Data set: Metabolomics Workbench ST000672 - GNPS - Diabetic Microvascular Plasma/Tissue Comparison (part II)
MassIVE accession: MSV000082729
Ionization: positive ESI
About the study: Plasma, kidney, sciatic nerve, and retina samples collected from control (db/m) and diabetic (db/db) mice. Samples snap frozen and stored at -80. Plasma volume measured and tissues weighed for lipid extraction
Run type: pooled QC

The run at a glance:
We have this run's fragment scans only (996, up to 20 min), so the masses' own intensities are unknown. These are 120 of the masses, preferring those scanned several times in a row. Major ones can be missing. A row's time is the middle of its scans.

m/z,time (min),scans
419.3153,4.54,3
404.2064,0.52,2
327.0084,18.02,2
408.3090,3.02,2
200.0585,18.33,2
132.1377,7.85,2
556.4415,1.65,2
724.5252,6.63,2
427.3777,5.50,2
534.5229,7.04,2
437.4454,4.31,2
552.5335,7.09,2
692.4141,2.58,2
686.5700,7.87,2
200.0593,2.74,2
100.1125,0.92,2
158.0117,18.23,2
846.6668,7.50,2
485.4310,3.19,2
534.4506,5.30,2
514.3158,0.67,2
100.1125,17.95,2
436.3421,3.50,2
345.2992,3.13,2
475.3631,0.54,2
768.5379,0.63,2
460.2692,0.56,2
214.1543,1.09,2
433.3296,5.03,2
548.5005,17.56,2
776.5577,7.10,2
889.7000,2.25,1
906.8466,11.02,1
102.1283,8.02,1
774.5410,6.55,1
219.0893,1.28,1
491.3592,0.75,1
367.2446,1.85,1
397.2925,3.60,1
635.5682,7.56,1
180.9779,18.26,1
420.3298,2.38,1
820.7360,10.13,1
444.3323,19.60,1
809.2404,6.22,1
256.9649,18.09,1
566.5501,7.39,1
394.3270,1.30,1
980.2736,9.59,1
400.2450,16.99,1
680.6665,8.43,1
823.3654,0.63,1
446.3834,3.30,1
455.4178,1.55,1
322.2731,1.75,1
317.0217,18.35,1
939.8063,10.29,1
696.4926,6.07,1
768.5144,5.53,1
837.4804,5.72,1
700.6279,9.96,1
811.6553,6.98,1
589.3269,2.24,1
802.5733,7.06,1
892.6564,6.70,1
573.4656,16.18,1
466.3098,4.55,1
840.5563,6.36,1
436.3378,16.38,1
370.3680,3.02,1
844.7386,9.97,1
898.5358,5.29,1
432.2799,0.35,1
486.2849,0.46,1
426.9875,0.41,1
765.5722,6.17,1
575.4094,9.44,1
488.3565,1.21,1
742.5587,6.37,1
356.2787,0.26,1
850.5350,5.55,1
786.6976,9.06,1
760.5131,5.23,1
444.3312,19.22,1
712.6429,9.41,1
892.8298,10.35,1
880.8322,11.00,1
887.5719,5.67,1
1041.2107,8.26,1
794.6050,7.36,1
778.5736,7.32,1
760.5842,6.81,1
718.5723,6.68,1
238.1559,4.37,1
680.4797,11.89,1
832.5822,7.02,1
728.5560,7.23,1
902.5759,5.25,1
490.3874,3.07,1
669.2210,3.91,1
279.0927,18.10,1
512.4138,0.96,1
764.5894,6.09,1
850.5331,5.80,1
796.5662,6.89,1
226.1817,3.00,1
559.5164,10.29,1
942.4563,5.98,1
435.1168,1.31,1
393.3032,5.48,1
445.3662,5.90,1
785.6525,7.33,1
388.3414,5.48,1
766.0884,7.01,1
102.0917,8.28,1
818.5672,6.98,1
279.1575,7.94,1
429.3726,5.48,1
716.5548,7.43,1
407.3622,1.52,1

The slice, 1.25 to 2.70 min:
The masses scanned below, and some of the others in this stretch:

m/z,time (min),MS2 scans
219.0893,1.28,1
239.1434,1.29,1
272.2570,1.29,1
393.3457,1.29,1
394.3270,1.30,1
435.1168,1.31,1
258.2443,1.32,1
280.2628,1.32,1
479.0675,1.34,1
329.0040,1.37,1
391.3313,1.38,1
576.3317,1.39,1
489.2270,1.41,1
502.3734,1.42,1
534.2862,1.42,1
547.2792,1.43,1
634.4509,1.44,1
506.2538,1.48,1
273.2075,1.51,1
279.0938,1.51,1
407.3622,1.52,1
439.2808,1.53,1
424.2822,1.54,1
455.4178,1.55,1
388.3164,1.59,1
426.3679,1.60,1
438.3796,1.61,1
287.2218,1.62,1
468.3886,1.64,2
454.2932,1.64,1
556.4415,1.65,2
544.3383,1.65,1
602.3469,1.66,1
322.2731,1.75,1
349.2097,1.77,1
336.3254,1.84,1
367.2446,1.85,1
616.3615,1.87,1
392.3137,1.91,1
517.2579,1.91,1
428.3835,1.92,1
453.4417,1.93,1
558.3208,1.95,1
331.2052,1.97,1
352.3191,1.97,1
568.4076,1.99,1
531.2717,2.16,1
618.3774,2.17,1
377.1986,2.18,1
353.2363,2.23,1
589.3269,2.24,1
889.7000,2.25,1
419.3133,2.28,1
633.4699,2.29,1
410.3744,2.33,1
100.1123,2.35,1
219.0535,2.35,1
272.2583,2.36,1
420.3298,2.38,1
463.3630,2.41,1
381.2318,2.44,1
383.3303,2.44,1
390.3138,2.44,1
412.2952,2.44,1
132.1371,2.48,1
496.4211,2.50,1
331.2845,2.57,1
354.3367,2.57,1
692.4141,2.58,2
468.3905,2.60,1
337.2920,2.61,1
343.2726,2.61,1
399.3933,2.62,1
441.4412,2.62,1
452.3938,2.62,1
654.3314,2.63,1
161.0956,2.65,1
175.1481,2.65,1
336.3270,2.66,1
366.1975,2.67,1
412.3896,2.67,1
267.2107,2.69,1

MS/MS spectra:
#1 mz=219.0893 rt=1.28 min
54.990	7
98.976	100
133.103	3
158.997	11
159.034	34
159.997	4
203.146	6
Likely metal adduct ion. Confidence 0.71.

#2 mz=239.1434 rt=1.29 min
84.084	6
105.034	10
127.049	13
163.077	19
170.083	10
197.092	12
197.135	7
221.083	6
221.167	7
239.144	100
Not annotated.

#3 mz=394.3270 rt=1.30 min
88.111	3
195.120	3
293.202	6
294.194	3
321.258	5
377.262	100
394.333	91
Composition C22H45NNaO3+; not identified further. Another ion of the same compound would help confirm this.

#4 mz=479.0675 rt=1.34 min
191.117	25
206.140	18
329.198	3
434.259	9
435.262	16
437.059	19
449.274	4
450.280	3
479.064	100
Likely CCN(CC)c1ccc(N=Nc2c(Br)cc([N+](=O)[O-])cc2[N+](=O)[O-])c(NC(C)=O)c1 (C18H19BrN6O5, [M+H]+). Confidence 0.76. Likely class: Benzene and substituted derivatives.
Ranked candidates for C18H19BrN6O5 [M+H]+: CCN(CC)c1ccc(N=Nc2c(Br)cc([N+](=O)[O-])cc2[N+](=O)[O-])c(NC(C)=O)c1, p=0.76; not listed, p=0.24
Annotated peaks: 479.064 C18H20BrN6O5+ (precursor); 437.059 C16H18BrN6O4+ loss of C2H2O; 206.140 C10H16N5+; 191.117 C11H15N2O+

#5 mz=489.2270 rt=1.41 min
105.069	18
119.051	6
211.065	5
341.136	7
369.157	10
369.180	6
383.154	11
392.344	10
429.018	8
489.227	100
Unassigned.

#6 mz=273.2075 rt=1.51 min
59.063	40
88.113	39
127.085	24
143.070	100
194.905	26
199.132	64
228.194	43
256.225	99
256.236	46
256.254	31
By mass alone: 88.113 C5H14N+.

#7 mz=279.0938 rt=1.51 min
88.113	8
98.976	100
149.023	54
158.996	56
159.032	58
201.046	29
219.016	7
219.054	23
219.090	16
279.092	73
Composition C18H16OP+; not identified further. Some main peaks are unassigned, so the spectrum may be mixed.

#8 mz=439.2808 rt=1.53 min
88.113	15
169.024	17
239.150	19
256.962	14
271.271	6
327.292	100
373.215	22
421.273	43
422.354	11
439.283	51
C21H44O7P+; most likely C21H43O7P as [M+H]+. No structure assigned. Confidence 0.70.
Ranked candidates for C21H43O7P [M+H]+: CCCCCCCCCCCCCCCCC(=O)OCC(O)COP(=O)(O)OC (in silico), p=0.17; not listed, p=0.83
Annotated peaks: 439.283 C21H44O7P+ (precursor); 421.273 C21H42O6P+ loss of H2O; 373.215 C19H34O5P+; 327.292 C20H39O3+

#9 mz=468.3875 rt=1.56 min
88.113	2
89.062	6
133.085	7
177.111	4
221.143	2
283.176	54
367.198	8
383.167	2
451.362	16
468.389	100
[M+NH4]+ of C24H50O7; a weak lead is Hexaethylene glycol monododecyl ether, CCCCCCCCCCCCOCCOCCOCCOCCOCCOCCO or something close to it. Confidence 0.51. Likely class: Organooxygen compounds.
Ranked candidates for C24H50O7 [M+NH4]+: Hexaethylene glycol monododecyl ether, CCCCCCCCCCCCOCCOCCOCCOCCOCCOCCO, p=0.27; CCCCCCCCCCC(C)OCCOCCOCCOCCOCCOCCO (in silico), p=0.04; CCCCCCCC(CCCC)OCCOCCOCCOCCOCCOCCO, p=0.03; not listed, p=0.66
Annotated peaks: 468.389 C24H54NO7+ (precursor); 451.362 C24H51O7+ loss of NH3; 283.176 C12H27O7+

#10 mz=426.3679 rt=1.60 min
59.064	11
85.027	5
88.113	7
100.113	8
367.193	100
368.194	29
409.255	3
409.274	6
By mass alone: 100.113 C6H14N+, 88.113 C5H14N+.

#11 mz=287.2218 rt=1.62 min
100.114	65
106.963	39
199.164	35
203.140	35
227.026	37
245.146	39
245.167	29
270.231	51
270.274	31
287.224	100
Unassigned.

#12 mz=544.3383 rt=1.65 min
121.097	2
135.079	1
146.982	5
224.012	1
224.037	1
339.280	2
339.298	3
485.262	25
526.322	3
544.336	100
C26H52NNaO7P+; most likely C26H52NO7P as [M+Na]+. No structure assigned. Confidence 0.90. Likely class: Glycerophospholipids. This scan alone may not settle the call.
Annotated peaks: 544.336 C26H52NNaO7P+ (precursor); 485.262 C23H43NaO7P+ loss of C3H9N; 146.982 C2H5NaO4P+

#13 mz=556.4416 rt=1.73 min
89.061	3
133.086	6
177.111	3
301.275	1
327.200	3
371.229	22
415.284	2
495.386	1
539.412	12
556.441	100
[M+NH4]+ of C28H58O9; a weak lead is Octaethylene glycol monododecyl ether, CCCCCCCCCCCCOCCOCCOCCOCCOCCOCCOCCOCCO or something close to it. Confidence 0.51. Likely class: Organooxygen compounds.
Ranked candidates for C28H58O9 [M+NH4]+: Octaethylene glycol monododecyl ether, CCCCCCCCCCCCOCCOCCOCCOCCOCCOCCOCCOCCO, p=0.41; not listed, p=0.59
Annotated peaks: 556.441 C28H62NO9+ (precursor); 539.412 C28H59O9+ loss of NH3; 371.229 C16H35O9+; 327.200 C14H31O8+; 301.275 C18H37O3+; 177.111 C8H17O4+; 133.086 C6H13O3+; 89.061 C4H9O2+

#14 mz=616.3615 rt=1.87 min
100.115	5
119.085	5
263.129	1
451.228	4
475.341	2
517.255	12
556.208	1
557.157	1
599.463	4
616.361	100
Losses from the precursor: C2H8NO4P to 475.341. By mass alone: 119.085 C9H11+.

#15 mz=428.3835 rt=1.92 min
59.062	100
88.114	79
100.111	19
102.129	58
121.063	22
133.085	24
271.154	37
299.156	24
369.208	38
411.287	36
By mass alone: 100.111 C6H14N+.

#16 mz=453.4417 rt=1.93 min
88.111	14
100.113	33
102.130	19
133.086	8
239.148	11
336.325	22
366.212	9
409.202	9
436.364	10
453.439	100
By mass alone: 100.113 C6H14N+, 88.111 C5H14N+.

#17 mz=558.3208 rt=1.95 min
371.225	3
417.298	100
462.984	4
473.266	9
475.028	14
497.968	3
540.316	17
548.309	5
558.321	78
Tentative composition C28H49NO8P+. Confidence 0.64.
Annotated peaks: 558.321 C28H49NO8P+ (precursor); 473.266 C24H42O7P+ loss of C4H7NO; 417.298 C26H41O4+

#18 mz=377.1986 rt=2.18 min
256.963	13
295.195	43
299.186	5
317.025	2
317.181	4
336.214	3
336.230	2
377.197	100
Formula candidates: C20H30N2O3P+, score 0.30.

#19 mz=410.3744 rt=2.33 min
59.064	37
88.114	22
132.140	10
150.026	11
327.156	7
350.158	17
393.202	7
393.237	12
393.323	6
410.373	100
No confident match or formula.

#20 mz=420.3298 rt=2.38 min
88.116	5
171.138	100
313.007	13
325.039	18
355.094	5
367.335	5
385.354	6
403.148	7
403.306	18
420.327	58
Formula candidates: C22H46NO6+, score 0.30. Losses from the precursor: NH3 to 403.306.

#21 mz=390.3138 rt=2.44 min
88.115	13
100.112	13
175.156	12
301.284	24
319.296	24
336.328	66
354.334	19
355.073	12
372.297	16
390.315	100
By mass alone: 100.112 C6H14N+.

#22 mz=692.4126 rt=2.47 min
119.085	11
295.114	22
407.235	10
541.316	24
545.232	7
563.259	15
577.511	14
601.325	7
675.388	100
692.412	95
Losses from the precursor: NH3 to 675.388.

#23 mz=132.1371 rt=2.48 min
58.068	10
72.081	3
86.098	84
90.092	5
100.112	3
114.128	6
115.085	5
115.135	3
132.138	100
Composition C7H18NO+; not identified further.

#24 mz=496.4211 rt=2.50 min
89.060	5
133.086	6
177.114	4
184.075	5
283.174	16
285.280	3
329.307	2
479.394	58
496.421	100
C26H58NO7+; most likely C26H54O7 as [M+NH4]+. No structure assigned. Confidence 0.94. Likely class: Organooxygen compounds.
Annotated peaks: 496.421 C26H58NO7+ (precursor); 479.394 C26H55O7+ loss of NH3; 283.174 C12H27O7+

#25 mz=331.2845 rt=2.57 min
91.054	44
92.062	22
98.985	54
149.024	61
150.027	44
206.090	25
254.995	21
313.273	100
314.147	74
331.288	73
Losses from the precursor: H2O to 313.273. By mass alone: 91.054 C7H7+.

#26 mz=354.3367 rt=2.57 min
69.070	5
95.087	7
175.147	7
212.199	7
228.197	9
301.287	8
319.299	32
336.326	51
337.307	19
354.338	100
Composition C22H44NO2+; not identified further. Confidence 1.00.
Annotated peaks: 354.338 C22H44NO2+ (precursor); 336.326 C22H42NO+ loss of H2O; 319.299 C22H39O+ loss of H2O + NH3; 301.287 C22H37+ loss of 2 H2O + NH3; 228.197 C13H26NO2+; 175.147 C13H19+; 69.070 C5H9+

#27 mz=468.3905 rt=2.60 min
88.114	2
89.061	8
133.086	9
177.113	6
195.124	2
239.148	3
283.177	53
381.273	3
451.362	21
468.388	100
[M+NH4]+ of C24H50O7; a weak lead is Hexaethylene glycol monododecyl ether, CCCCCCCCCCCCOCCOCCOCCOCCOCCOCCO or something close to it. Confidence 0.51. Likely class: Organooxygen compounds.
Ranked candidates for C24H50O7 [M+NH4]+: Hexaethylene glycol monododecyl ether, CCCCCCCCCCCCOCCOCCOCCOCCOCCOCCO, p=0.27; CCCCCCCCCCC(C)OCCOCCOCCOCCOCCOCCO (in silico), p=0.04; CCCCCCCC(CCCC)OCCOCCOCCOCCOCCOCCO, p=0.03; not listed, p=0.66
Annotated peaks: 468.388 C24H54NO7+ (precursor); 451.362 C24H51O7+ loss of NH3; 283.177 C12H27O7+; 239.148 C10H23O6+

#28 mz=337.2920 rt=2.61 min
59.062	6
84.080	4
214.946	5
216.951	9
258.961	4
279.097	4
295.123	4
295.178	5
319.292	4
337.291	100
By mass alone: 84.080 C5H10N+.

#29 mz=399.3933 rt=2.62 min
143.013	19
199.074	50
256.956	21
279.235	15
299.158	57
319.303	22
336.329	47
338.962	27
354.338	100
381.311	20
Tentative composition C24H51N2O2+.

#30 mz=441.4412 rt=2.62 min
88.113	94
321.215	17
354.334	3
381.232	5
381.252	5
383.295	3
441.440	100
Formula candidates: C27H57N2O2+, score 0.21. By mass alone: 88.113 C5H14N+.

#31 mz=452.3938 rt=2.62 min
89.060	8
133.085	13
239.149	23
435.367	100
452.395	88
[M+NH4]+ of C24H50O6; a weak lead is CCCCCCCCCCCCCCOCCOCCOCCOCCOCCO or something close to it. Confidence 0.63. Likely class: Organooxygen compounds.
Annotated peaks: 452.395 C24H54NO6+ (precursor); 435.367 C24H51O6+ loss of NH3; 239.149 C10H23O6+

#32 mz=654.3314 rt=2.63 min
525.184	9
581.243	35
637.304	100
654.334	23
[M+NH4]+ of C33H50O8P2; best candidate, uncertain: CC(C)(C)c1ccc(OP2(=O)OCC3(CO2)COP(=O)(Oc2ccc(C(C)(C)C)cc2C(C)(C)C)OC3)c(C(C)(C)C)c1. Confidence 0.55.
Ranked candidates for C33H50O8P2 [M+NH4]+: CC(C)(C)c1ccc(OP2(=O)OCC3(CO2)COP(=O)(Oc2ccc(C(C)(C)C)cc2C(C)(C)C)OC3)c(C(C)(C)C)c1, p=0.55; not listed, p=0.45
Annotated peaks: 654.334 C33H54NO8P2+ (precursor); 637.304 C33H51O8P2+ loss of NH3; 581.243 C29H43O8P2+ loss of C4H11N

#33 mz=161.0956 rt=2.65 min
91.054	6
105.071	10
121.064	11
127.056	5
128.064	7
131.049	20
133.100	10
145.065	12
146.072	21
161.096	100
Composition C11H13O+; not identified further. Confidence 1.00.
Annotated peaks: 161.096 C11H13O+ (precursor); 146.072 C10H10O+•; 145.065 C10H9O+ loss of CH4; 131.049 C9H7O+ loss of C2H6; 121.064 C8H9O+ loss of C3H4; 105.071 C8H9+ loss of C3H4O; 91.054 C7H7+ loss of C4H6O

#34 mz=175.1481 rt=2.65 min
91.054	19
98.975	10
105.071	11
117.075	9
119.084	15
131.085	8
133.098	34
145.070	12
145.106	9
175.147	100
By mass alone: 131.085 C10H11+, 105.071 C8H9+, 91.054 C7H7+.

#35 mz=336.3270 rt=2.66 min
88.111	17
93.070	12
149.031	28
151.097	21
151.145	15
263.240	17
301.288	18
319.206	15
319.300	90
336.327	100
Tentative composition C22H42NO+. This scan alone may not settle the call. Confidence 0.84.
Annotated peaks: 336.327 C22H42NO+ (precursor); 319.300 C22H39O+ loss of NH3; 301.288 C22H37+ loss of H2O + NH3; 93.070 C7H9+; 88.111 C5H14N+

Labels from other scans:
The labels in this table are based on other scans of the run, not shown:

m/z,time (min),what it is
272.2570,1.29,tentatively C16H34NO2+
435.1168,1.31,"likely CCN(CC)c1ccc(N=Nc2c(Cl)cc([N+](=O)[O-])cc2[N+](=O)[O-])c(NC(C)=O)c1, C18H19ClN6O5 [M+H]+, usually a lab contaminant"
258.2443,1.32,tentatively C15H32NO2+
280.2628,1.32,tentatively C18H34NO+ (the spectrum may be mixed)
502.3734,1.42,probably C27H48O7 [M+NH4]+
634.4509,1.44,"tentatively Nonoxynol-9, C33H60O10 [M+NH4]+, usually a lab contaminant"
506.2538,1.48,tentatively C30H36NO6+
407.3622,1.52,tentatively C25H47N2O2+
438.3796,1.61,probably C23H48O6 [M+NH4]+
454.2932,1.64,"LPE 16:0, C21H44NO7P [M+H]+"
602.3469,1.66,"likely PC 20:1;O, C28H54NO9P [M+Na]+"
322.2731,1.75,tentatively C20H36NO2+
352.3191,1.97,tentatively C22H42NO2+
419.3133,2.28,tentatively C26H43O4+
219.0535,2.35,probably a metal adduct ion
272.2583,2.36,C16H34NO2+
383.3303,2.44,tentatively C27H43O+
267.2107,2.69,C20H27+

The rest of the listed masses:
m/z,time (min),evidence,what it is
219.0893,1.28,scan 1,probably a metal adduct ion
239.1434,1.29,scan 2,unknown
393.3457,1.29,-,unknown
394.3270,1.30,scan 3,probably C22H45NNaO3+
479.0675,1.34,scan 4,"likely CCN(CC)c1ccc(N=Nc2c(Br)cc([N+](=O)[O-])cc2[N+](=O)[O-])c(NC(C)=O)c1, C18H19BrN6O5 [M+H]+, usually a lab contaminant"
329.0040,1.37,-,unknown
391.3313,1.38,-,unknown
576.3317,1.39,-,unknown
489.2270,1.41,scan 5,unknown
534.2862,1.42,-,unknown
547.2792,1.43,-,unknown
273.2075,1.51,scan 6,unknown
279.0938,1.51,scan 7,probably C18H16OP+ (the spectrum may be mixed)
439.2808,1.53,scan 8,probably C21H43O7P [M+H]+
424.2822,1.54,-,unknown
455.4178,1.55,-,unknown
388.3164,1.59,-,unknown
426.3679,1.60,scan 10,unknown
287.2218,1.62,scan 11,unknown
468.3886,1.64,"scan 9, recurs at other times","tentatively Hexaethylene glycol monododecyl ether or an isomer, C24H50O7 [M+NH4]+, usually a lab contaminant (perhaps background, or a peak's tail)"
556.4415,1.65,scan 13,"tentatively Octaethylene glycol monododecyl ether or an isomer, C28H58O9 [M+NH4]+, usually a lab contaminant"
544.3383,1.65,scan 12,probably C26H52NO7P [M+Na]+
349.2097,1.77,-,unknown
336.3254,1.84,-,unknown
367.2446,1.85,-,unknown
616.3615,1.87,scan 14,unknown
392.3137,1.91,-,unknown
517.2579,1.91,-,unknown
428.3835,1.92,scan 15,unknown
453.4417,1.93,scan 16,unknown
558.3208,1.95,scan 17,tentatively C28H49NO8P+
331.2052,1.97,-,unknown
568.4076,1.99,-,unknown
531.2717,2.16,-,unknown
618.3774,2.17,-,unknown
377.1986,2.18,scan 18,unknown
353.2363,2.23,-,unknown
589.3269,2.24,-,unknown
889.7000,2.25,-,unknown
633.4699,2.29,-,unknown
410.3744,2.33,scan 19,unknown
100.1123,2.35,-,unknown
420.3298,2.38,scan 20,unknown
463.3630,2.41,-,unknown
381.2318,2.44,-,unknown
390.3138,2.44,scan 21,unknown
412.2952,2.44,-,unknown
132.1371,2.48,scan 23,probably C7H18NO+
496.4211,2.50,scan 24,probably C26H54O7 [M+NH4]+
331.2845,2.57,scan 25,unknown
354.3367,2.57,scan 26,C22H44NO2+
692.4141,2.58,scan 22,unknown
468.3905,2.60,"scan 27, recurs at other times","tentatively Hexaethylene glycol monododecyl ether or an isomer, C24H50O7 [M+NH4]+, usually a lab contaminant (perhaps background, or a peak's tail)"
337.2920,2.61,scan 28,unknown
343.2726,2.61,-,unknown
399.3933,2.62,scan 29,tentatively C24H51N2O2+
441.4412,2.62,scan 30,unknown
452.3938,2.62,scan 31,"tentatively CCCCCCCCCCCCCCOCCOCCOCCOCCOCCO or an isomer, C24H50O6 [M+NH4]+, usually a lab contaminant"
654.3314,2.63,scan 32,"tentatively CC(C)(C)c1ccc(OP2(=O)OCC3(CO2)COP(=O)(Oc2ccc(C(C)(C)C)cc2C(C)(C)C)OC3)c(C(C)(C)C)c1, C33H50O8P2 [M+NH4]+, usually a lab contaminant"
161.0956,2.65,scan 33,C11H13O+
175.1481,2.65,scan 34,unknown
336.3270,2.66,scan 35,tentatively C22H42NO+
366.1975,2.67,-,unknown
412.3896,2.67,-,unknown